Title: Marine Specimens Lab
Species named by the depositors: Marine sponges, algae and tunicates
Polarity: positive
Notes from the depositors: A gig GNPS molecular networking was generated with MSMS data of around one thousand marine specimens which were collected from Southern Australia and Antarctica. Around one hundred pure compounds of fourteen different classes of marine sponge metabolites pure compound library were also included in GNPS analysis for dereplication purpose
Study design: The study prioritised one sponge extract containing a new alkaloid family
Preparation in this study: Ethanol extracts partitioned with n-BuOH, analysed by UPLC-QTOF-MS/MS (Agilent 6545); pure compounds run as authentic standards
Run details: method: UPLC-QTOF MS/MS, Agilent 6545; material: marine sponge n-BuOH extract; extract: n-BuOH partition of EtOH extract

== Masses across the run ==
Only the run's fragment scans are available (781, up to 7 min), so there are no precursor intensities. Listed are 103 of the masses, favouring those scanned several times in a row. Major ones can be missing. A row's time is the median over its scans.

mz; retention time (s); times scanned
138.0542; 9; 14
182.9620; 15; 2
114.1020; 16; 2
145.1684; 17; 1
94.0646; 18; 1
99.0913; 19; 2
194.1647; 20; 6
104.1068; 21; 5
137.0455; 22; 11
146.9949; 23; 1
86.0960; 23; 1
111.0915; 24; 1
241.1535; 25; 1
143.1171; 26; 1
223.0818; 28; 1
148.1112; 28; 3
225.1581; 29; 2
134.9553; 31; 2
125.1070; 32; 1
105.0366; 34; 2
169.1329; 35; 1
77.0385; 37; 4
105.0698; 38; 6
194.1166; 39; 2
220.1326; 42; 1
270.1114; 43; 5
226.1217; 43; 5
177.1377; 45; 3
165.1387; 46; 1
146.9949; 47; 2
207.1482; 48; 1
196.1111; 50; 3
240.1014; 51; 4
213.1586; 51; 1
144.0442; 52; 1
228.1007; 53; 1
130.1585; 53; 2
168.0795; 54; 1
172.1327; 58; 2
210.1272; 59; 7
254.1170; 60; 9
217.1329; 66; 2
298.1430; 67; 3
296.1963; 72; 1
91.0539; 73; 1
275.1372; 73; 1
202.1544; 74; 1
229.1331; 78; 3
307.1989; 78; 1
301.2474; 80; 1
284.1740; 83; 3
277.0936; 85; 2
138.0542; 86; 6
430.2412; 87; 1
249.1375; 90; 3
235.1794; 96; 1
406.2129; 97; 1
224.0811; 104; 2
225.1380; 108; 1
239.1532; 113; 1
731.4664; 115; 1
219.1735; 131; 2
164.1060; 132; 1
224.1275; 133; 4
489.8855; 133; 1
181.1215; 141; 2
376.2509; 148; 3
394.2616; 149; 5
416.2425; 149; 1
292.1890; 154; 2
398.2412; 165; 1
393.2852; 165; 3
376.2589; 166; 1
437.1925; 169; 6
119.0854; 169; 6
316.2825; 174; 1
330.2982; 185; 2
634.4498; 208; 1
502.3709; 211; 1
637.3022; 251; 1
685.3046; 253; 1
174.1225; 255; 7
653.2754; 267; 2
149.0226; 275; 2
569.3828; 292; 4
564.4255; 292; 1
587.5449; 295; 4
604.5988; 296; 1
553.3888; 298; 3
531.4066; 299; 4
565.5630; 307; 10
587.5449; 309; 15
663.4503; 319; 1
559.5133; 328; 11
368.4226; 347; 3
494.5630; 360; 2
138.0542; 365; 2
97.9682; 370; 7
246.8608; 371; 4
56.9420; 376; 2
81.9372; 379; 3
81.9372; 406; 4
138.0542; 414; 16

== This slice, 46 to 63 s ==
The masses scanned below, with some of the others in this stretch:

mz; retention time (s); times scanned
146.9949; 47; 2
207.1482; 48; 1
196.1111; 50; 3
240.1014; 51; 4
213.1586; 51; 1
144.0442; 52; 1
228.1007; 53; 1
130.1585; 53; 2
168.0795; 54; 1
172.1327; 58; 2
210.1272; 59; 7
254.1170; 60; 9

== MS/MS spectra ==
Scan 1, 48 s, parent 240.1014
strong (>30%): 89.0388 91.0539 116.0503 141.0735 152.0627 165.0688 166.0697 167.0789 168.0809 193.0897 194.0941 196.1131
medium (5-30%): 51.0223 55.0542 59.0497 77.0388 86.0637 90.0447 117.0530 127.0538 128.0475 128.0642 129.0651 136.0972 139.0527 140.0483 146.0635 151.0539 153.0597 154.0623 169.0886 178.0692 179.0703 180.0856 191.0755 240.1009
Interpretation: Tentative composition C15H14NO2+. A better scan would help confirm this. (p = 0.80).
Peak formulas, by exact mass:
  240.1009 = C15H14NO2+ (precursor)
  196.1131 = C14H14N+ loss of CO2
  168.0809 = C12H10N+ loss of C3H4O2
  165.0688 = C13H9+ loss of C2H5NO2
  151.0539 = C12H7+ loss of C3H7NO2
  140.0483 = C10H6N+
  139.0527 = C11H7+
  127.0538 = C10H7+
  116.0503 = C8H6N+
  91.0539 = C7H7+
  89.0388 = C7H5+
  77.0388 = C6H5+
  59.0497 = C3H7O+
  55.0542 = C4H7+
  51.0223 = C4H3+

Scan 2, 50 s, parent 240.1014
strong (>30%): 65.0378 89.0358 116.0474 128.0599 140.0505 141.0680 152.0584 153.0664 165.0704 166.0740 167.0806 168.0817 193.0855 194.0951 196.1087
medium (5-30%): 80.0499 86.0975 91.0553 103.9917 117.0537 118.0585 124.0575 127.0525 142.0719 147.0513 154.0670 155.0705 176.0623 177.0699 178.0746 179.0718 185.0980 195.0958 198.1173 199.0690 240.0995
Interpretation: Ion formula C15H14NO2+; adduct and structure open. Much of the strong signal is not assigned to this ion.

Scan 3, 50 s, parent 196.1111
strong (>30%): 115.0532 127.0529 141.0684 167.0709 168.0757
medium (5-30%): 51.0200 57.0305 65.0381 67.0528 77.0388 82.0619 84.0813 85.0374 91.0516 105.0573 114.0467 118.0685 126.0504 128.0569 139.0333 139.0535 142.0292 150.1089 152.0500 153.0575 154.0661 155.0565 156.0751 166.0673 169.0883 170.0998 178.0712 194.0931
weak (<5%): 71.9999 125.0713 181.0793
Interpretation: C14H14N+; most likely C14H13N as [M+H]+. No structure assigned. (p = 0.82).
Peak formulas, by exact mass:
  154.0661 = C11H8N+ loss of C3H6
  152.0500 = C11H6N+ loss of C3H8
  141.0684 = C11H9+ loss of C3H5N
  139.0535 = C11H7+ loss of C3H7N
  127.0529 = C10H7+ loss of C4H7N
  115.0532 = C9H7+ loss of C5H7N
  77.0388 = C6H5+
  67.0528 = C5H7+
  65.0381 = C5H5+

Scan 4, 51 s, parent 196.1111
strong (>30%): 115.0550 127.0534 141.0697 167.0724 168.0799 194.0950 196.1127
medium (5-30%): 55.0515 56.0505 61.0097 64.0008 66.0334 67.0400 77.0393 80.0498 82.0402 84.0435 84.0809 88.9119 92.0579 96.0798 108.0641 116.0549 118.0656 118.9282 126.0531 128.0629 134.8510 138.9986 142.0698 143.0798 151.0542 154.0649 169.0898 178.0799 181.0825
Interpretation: Ion formula C14H14N+; adduct and structure open. (p = 0.90).
Peak formulas, by exact mass:
  196.1127 = C14H14N+ (precursor)
  168.0799 = C12H10N+ loss of C2H4
  154.0649 = C11H8N+ loss of C3H6
  151.0542 = C12H7+ loss of C2H7N
  141.0697 = C11H9+ loss of C3H5N
  127.0534 = C10H7+ loss of C4H7N
  118.0656 = C8H8N+ loss of C6H6
  115.0550 = C9H7+ loss of C5H7N
  96.0798 = C6H10N+
  80.0498 = C5H6N+
  77.0393 = C6H5+
  66.0334 = C4H4N+
  56.0505 = C3H6N+

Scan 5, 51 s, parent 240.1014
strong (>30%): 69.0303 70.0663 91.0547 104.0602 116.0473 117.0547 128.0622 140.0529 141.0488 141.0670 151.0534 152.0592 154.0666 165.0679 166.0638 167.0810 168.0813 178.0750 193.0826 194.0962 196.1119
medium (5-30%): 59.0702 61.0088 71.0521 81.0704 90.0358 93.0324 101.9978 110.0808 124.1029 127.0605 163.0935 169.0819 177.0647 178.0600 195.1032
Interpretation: Tentative composition C15H14NO2+. Much of the strong signal is not assigned to this ion.

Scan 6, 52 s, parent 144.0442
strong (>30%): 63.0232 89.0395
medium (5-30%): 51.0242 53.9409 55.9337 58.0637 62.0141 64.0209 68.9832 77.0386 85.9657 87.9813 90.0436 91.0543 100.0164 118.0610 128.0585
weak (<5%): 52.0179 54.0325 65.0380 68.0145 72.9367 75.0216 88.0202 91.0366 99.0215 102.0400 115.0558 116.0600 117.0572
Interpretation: Tentative composition C9H6NO+. (p = 0.55).
Peak formulas, by exact mass:
  89.0395 = C7H5+ loss of C2HNO
  77.0386 = C6H5+ loss of C3HNO
  68.0145 = C3H2NO+ loss of C6H4
  63.0232 = C5H3+ loss of C4H3NO
  51.0242 = C4H3+ loss of C5H3NO

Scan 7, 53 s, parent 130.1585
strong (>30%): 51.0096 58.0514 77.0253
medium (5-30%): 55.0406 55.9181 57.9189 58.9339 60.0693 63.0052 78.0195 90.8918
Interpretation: Tentative composition C8H20N+. Much of the strong signal is not assigned to this ion.

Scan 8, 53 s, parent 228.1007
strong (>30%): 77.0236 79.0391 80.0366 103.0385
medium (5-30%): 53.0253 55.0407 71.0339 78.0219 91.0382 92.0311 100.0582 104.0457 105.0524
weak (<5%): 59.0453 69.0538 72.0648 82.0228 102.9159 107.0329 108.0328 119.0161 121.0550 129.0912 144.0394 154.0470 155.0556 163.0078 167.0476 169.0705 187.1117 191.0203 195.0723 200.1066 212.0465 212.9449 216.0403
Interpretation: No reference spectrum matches. Ranked ion formulas (unconfirmed): C6H18N3O4S+, score 0.14. Fragments with one fitting formula: 91.0382 C3H7O3+, 79.0391 C2H7O3+, 77.0236 C2H5O3+.

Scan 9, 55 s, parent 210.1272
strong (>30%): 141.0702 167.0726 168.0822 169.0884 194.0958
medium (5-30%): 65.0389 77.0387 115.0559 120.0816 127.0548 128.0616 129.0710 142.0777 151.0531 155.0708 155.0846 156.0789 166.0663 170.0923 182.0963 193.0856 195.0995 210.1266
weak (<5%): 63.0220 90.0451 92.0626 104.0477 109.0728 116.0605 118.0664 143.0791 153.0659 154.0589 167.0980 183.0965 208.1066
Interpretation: Ion formula C15H16N+; adduct and structure open. (p = 1.00).
Peak formulas, by exact mass:
  210.1266 = C15H16N+ (precursor)
  194.0958 = C14H12N+ loss of CH4
  182.0963 = C13H12N+ loss of C2H4
  166.0663 = C12H8N+ loss of C3H8
  155.0846 = C12H11+ loss of C3H5N
  151.0531 = C12H7+ loss of C3H9N
  141.0702 = C11H9+ loss of C4H7N
  129.0710 = C10H9+ loss of C5H7N
  127.0548 = C10H7+ loss of C5H9N
  120.0816 = C8H10N+ loss of C7H6
  118.0664 = C8H8N+ loss of C7H8
  77.0387 = C6H5+
  65.0389 = C5H5+
Candidates for C15H15N [M+H]+, with the chance of each:
  Centanafadine, c1ccc2cc(C34CNCC3C4)ccc2c1 (0.35)
  something else (0.65)

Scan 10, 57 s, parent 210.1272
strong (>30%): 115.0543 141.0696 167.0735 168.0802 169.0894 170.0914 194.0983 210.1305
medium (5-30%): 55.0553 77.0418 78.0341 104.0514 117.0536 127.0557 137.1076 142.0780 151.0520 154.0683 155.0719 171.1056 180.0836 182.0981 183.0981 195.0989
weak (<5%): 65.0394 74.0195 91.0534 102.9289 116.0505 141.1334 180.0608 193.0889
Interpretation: Ion formula C15H16N+; adduct and structure open. (p = 1.00).
Peak formulas, by exact mass:
  168.0802 = C12H10N+ loss of C3H6
  141.0696 = C11H9+ loss of C4H7N
  115.0543 = C9H7+ loss of C6H9N
  78.0341 = C5H4N+
  55.0553 = C4H7+
Candidates for C15H15N [M+H]+, with the chance of each:
  Centanafadine, c1ccc2cc(C34CNCC3C4)ccc2c1 (0.35)
  something else (0.65)

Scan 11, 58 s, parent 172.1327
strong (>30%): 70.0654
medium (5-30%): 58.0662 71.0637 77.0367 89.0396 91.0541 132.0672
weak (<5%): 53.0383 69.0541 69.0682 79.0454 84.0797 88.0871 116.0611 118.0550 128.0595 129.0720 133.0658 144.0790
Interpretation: C9H18NO2+; most likely C9H17NO2 as [M+H]+. No structure assigned. (p = 0.94).
Peak formulas, by exact mass:
  91.0541 = C7H7+
  89.0396 = C7H5+
  84.0797 = C5H10N+ loss of C4H8O2
  70.0654 = C4H8N+
  58.0662 = C3H8N+

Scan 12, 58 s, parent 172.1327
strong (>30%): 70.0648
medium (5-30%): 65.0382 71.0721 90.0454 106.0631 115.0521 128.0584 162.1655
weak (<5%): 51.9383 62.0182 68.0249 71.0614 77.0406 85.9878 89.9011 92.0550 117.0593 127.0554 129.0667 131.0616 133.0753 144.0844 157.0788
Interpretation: C9H18NO2+; most likely C9H17NO2 as [M+H]+. No structure assigned. (p = 0.92).
Peak formulas, by exact mass:
  70.0648 = C4H8N+
  65.0382 = C5H5+

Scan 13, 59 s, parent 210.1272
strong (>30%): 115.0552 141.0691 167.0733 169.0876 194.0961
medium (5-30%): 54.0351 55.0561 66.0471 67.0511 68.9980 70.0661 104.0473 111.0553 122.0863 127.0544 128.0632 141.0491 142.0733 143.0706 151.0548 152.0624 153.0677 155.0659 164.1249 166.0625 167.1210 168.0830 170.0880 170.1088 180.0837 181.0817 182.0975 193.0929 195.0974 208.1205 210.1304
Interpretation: Ion formula C15H16N+; adduct and structure open. (p = 1.00).
Peak formulas, by exact mass:
  194.0961 = C14H12N+ loss of CH4
  182.0975 = C13H12N+ loss of C2H4
  151.0548 = C12H7+ loss of C3H9N
  141.0691 = C11H9+ loss of C4H7N
  127.0544 = C10H7+ loss of C5H9N
  115.0552 = C9H7+ loss of C6H9N
  70.0661 = C4H8N+
  54.0351 = C3H4N+

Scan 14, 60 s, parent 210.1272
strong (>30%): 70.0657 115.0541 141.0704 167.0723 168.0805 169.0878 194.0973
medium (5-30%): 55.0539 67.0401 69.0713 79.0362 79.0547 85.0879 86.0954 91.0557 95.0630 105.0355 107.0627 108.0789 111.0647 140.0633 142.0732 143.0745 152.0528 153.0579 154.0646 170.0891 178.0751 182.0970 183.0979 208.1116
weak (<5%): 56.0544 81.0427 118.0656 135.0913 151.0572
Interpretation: Ion formula C15H16N+; adduct and structure open. (p = 1.00).
Peak formulas, by exact mass:
  194.0973 = C14H12N+ loss of CH4
  182.0970 = C13H12N+ loss of C2H4
  168.0805 = C12H10N+ loss of C3H6
  154.0646 = C11H8N+ loss of C4H8
  141.0704 = C11H9+ loss of C4H7N
  115.0541 = C9H7+ loss of C6H9N
  79.0547 = C6H7+
  70.0657 = C4H8N+
  69.0713 = C5H9+
  55.0539 = C4H7+
Candidates for C15H15N [M+H]+, with the chance of each:
  Centanafadine, c1ccc2cc(C34CNCC3C4)ccc2c1 (0.34)
  something else (0.66)

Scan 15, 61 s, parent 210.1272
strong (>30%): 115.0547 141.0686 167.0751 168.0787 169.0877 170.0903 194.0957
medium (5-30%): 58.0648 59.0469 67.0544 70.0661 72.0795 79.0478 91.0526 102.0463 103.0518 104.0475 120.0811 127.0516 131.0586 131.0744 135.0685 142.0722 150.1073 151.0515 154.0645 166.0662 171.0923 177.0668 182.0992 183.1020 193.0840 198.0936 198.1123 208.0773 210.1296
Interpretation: Ion formula C15H16N+; adduct and structure open. (p = 1.00).
Peak formulas, by exact mass:
  210.1296 = C15H16N+ (precursor)
  194.0957 = C14H12N+ loss of CH4
  166.0662 = C12H8N+ loss of C3H8
  154.0645 = C11H8N+ loss of C4H8
  141.0686 = C11H9+ loss of C4H7N
  120.0811 = C8H10N+ loss of C7H6
  115.0547 = C9H7+ loss of C6H9N
  91.0526 = C7H7+
  72.0795 = C4H10N+
  70.0661 = C4H8N+
  67.0544 = C5H7+
  58.0648 = C3H8N+
Candidates for C15H15N [M+H]+, with the chance of each:
  Centanafadine, c1ccc2cc(C34CNCC3C4)ccc2c1 (0.34)
  something else (0.66)

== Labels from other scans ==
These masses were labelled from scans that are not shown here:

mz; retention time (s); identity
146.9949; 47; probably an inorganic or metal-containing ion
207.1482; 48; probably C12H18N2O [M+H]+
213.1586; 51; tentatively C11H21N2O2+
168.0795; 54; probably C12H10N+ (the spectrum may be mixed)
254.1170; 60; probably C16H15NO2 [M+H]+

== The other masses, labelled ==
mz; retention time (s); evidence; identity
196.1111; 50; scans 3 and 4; probably C14H13N [M+H]+
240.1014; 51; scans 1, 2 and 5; tentatively C15H14NO2+
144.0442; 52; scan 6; tentatively C9H6NO+
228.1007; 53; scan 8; unknown
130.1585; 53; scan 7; tentatively C8H20N+ (the spectrum may be mixed)
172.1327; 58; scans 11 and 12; probably C9H17NO2 [M+H]+
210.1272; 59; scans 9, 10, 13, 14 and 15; C15H16N+